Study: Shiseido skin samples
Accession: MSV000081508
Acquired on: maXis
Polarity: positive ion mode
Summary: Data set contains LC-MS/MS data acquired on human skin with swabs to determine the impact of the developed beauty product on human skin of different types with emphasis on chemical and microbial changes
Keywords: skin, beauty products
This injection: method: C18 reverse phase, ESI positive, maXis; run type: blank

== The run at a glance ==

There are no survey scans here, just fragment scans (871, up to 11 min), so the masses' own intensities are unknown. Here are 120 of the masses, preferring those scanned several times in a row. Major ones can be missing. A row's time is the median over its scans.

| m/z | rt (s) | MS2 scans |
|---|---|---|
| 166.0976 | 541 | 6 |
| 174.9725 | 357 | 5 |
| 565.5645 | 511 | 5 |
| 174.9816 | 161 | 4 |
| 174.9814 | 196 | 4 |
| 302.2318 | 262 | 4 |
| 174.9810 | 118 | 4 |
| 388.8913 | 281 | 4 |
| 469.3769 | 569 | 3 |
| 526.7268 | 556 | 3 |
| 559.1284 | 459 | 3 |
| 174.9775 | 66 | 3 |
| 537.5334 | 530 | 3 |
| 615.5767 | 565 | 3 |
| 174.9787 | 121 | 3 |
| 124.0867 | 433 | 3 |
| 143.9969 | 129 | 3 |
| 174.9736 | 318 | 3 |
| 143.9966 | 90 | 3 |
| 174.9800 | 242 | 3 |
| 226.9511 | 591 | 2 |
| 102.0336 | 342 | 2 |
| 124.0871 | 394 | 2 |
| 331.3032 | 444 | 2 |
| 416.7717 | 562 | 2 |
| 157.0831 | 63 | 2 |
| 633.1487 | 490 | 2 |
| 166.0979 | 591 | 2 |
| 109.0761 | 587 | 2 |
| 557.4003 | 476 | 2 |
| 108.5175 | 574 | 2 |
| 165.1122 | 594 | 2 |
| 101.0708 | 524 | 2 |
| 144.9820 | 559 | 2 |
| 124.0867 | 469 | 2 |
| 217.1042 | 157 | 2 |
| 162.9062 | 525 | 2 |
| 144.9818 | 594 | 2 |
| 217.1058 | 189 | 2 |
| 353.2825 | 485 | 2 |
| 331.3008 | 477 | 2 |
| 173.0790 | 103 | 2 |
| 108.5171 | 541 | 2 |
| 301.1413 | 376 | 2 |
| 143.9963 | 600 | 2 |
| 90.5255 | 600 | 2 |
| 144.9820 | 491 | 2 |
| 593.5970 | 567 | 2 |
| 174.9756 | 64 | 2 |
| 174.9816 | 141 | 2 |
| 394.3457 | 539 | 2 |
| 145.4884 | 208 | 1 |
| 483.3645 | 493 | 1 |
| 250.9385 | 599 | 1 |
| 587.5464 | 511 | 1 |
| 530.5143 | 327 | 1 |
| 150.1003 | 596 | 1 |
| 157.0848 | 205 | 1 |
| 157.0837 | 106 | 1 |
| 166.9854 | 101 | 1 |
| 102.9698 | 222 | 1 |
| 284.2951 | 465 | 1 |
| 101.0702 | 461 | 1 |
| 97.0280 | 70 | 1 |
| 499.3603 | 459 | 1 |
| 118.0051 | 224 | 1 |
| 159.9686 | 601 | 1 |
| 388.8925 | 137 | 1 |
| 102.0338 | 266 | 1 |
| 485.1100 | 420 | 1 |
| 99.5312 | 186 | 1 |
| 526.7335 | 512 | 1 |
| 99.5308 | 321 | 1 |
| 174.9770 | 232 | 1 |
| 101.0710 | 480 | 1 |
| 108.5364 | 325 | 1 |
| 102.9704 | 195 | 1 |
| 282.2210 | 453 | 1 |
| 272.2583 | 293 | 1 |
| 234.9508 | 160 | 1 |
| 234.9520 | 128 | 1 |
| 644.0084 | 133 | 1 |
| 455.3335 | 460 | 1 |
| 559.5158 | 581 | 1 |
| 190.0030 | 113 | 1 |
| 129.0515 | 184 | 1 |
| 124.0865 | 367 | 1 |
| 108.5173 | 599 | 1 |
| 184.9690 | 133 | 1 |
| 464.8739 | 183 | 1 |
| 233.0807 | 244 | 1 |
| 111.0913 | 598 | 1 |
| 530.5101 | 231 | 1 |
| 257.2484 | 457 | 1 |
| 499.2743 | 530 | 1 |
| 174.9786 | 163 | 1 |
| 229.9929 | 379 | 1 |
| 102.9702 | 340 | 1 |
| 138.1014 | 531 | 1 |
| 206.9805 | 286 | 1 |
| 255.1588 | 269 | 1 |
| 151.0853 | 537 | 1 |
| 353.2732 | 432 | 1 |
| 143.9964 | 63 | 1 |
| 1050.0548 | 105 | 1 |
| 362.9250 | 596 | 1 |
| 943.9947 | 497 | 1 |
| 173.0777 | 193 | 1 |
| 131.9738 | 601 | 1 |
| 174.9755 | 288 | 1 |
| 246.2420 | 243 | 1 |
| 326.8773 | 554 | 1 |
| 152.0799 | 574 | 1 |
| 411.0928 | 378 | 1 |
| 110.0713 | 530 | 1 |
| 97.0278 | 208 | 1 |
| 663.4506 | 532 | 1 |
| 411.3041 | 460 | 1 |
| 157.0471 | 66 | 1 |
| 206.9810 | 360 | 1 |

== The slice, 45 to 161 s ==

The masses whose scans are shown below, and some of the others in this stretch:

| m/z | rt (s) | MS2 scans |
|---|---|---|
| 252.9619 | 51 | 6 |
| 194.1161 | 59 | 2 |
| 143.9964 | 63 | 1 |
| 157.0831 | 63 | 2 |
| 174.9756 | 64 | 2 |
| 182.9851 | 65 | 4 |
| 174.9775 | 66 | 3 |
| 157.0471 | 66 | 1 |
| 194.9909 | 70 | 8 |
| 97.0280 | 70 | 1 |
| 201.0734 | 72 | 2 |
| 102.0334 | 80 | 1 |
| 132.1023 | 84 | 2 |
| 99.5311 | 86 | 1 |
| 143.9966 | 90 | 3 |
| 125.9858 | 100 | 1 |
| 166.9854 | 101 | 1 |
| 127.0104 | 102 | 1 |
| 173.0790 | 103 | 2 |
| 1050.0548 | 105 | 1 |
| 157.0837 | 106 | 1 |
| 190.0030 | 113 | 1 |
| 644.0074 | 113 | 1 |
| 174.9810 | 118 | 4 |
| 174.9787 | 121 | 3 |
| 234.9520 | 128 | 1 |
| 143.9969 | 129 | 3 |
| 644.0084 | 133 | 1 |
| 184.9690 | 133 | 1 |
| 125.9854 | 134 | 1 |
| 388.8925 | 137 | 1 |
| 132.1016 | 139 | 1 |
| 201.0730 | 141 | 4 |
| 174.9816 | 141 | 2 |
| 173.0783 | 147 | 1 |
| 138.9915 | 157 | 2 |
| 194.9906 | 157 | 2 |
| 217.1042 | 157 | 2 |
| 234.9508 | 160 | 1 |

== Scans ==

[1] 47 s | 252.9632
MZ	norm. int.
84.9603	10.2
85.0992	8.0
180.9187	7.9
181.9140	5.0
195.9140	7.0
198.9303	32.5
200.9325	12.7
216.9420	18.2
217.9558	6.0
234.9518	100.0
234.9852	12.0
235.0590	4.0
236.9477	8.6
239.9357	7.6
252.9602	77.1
Likely inorganic or metal-containing ion. (p = 0.80)

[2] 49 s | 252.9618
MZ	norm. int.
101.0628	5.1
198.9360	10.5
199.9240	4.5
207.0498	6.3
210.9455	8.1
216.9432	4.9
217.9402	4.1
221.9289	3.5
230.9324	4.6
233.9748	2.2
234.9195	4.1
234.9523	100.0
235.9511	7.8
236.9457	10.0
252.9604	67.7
Likely inorganic or metal-containing ion. (p = 0.80)

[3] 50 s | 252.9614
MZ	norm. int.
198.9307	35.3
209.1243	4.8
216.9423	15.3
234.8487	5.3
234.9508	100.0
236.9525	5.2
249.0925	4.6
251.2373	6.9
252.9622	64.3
Likely inorganic or metal-containing ion. (p = 0.80)

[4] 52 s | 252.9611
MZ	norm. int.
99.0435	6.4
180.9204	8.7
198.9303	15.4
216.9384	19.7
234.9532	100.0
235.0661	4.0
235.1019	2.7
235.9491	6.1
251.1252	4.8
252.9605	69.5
Likely inorganic or metal-containing ion. (p = 0.80)

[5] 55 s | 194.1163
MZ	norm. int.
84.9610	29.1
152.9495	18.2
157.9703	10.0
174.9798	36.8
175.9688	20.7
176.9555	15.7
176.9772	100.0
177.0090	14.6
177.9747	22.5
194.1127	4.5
Tentative composition C11H16NO2+. A better scan would help confirm this. Some main peaks are unassigned, so the spectrum may be mixed.

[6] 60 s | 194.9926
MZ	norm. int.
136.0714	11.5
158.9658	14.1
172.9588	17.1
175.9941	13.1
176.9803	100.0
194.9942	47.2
Likely formula C6H4O6 ([M+Na]+, ion C6H4NaO6+). A better scan would help confirm this. (p = 0.71).
Chance of each structure for C6H4O6 [M+Na]+:
  Tetrahydroxyquinone, O=C1C(O)=C(O)C(=O)C(O)=C1O: 0.07
  3-hydroxyfuran-2,4-dicarboxylic acid, O=C(O)c1coc(C(=O)O)c1O (in silico): 0.06
  other: 0.87

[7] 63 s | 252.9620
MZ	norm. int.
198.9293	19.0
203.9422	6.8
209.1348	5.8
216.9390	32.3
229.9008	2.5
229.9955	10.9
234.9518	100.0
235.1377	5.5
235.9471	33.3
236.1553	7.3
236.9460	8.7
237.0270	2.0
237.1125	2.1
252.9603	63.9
Likely inorganic or metal-containing ion. (p = 0.80)

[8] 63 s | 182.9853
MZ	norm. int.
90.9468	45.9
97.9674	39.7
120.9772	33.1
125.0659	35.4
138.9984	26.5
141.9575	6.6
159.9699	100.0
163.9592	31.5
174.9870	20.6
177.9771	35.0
Likely inorganic or metal-containing ion. A better scan would help confirm this. (p = 0.78)

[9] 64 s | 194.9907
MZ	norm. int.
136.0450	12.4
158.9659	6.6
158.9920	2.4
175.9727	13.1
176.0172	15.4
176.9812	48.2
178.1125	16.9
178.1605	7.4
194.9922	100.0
Ion formula C6H4NaO6+; adduct and structure open. A better scan would help confirm this. (p = 0.96).
Chance of each structure for C6H4O6 [M+Na]+:
  Tetrahydroxyquinone, O=C1C(O)=C(O)C(=O)C(O)=C1O: 0.13
  3,5-dihydroxy-4-oxo-4H-pyran-2-carboxylic acid, O=C(O)c1occ(O)c(=O)c1O: 0.08
  other: 0.79

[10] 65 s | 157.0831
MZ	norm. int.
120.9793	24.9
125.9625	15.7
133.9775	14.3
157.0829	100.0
Likely inorganic or metal-containing ion. A better scan would help confirm this. (p = 0.76)

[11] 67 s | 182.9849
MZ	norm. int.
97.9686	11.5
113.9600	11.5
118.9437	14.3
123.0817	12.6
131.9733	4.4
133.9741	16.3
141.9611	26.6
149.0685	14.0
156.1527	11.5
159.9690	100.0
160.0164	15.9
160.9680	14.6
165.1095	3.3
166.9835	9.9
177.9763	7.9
Likely inorganic or metal-containing ion. A better scan would help confirm this. (p = 0.78)

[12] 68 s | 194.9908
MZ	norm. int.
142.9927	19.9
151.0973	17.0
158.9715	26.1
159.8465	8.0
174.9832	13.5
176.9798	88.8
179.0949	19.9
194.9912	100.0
Tentative composition C6H4NaO6+. A better scan would help confirm this.

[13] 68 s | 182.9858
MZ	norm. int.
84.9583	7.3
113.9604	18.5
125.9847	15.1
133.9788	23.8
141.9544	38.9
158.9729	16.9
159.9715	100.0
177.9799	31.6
Likely inorganic or metal-containing ion. (p = 0.80)

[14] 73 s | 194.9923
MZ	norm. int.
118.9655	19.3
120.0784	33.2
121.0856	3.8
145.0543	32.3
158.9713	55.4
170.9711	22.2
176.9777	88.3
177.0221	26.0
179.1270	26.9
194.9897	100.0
Ion formula C6H4NaO6+; adduct and structure open. A better scan would help confirm this.

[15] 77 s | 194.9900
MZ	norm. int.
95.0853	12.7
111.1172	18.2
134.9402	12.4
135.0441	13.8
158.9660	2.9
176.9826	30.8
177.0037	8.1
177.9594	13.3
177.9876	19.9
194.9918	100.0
Ion formula C6H4NaO6+; adduct and structure open. A better scan would help confirm this.

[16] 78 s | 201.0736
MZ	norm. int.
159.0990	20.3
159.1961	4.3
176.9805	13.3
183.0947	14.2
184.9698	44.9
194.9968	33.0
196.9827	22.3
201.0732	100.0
Likely inorganic or metal-containing ion. A better scan would help confirm this. (p = 0.78)

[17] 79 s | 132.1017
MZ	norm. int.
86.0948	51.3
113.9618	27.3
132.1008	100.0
Likely formula C6H13NO2 ([M+H]+, ion C6H14NO2+). (p = 0.89).
Chance of each structure for C6H13NO2 [M+H]+:
  Leucine, CC(C)CC(N)C(=O)O: 0.07
  Isoleucine, CCC(C)C(N)C(=O)O: 0.05
  other: 0.88
Fragment ions:
  m/z 132.1008 precursor
  m/z 86.0948 C5H12N+

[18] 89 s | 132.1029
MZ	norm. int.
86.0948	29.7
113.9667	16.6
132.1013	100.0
Likely formula C6H13NO2 ([M+H]+, ion C6H14NO2+). (p = 0.99).
Chance of each structure for C6H13NO2 [M+H]+:
  Leucine, CC(C)CC(N)C(=O)O: 0.25
  Isoleucine, CCC(C)C(N)C(=O)O: 0.11
  other: 0.64
Fragment ions:
  m/z 132.1013 precursor
  m/z 86.0948 C5H12N+

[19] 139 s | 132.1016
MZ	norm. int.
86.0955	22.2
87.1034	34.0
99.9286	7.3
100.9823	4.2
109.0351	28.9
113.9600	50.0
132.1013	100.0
Likely formula C6H13NO2 ([M+H]+, ion C6H14NO2+).

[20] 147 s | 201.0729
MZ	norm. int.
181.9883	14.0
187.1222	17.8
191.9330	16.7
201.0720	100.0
Likely inorganic or metal-containing ion. A better scan would help confirm this. (p = 0.78)

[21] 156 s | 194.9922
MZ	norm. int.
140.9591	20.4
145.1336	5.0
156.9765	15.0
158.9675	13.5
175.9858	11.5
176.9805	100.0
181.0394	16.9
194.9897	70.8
Tentative composition C6H4NaO6+. A better scan would help confirm this. (p = 0.76).
Chance of each structure for C6H4O6 [M+Na]+:
  Tetrahydroxyquinone, O=C1C(O)=C(O)C(=O)C(O)=C1O: 0.14
  3,5-dihydroxy-4-oxo-4H-pyran-2-carboxylic acid, O=C(O)c1occ(O)c(=O)c1O: 0.05
  4,5-dihydroxy-6-oxopyran-3-carboxylic acid, O=C(O)c1coc(=O)c(O)c1O: 0.03
  other: 0.78

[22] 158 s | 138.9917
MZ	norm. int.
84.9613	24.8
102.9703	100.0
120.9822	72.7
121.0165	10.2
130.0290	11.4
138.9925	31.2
Likely inorganic or metal-containing ion. (p = 0.80)

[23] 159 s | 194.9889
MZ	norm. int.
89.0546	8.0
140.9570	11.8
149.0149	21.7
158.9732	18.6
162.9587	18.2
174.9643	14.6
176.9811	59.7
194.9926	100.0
Tentative composition C6H4NaO6+.

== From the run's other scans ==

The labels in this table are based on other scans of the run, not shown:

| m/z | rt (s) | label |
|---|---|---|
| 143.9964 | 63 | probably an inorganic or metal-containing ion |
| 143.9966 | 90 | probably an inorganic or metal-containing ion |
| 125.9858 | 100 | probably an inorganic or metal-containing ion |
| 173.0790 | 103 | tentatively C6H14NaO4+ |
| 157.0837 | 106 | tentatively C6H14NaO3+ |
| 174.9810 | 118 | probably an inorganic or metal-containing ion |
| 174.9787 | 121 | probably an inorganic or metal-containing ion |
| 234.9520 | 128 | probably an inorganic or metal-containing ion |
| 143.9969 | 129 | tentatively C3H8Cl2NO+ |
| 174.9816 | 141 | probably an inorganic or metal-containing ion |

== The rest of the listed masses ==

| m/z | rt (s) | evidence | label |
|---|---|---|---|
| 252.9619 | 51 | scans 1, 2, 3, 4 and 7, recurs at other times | probably an inorganic or metal-containing ion (perhaps background, or a peak's tail) |
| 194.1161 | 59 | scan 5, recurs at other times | tentatively C11H16NO2+ (the spectrum may be mixed) (perhaps background, or a peak's tail) |
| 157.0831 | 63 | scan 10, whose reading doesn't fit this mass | not assigned |
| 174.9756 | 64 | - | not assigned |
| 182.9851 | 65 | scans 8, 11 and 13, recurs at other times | probably an inorganic or metal-containing ion (perhaps background, or a peak's tail) |
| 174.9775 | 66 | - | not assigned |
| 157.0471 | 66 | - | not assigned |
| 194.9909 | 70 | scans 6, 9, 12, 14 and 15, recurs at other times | probably C6H4O6 [M+Na]+ (perhaps background, or a peak's tail) |
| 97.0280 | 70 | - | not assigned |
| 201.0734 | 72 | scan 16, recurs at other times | probably an inorganic or metal-containing ion (perhaps background, or a peak's tail) |
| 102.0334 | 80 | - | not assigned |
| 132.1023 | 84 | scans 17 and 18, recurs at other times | probably C6H13NO2 [M+H]+ (perhaps background, or a peak's tail) |
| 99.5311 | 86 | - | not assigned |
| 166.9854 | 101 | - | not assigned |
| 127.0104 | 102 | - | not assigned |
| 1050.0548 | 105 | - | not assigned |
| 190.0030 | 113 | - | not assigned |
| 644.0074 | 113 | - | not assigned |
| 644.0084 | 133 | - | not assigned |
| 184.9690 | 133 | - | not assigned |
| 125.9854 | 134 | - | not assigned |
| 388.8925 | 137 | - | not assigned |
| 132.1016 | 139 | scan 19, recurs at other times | probably C6H13NO2 [M+H]+ (perhaps background, or a peak's tail) |
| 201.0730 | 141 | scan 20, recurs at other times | probably an inorganic or metal-containing ion (perhaps background, or a peak's tail) |
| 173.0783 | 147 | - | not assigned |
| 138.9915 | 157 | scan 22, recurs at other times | probably an inorganic or metal-containing ion (perhaps background, or a peak's tail) |
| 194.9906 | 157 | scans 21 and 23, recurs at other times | tentatively C6H4NaO6+ (perhaps background, or a peak's tail) |
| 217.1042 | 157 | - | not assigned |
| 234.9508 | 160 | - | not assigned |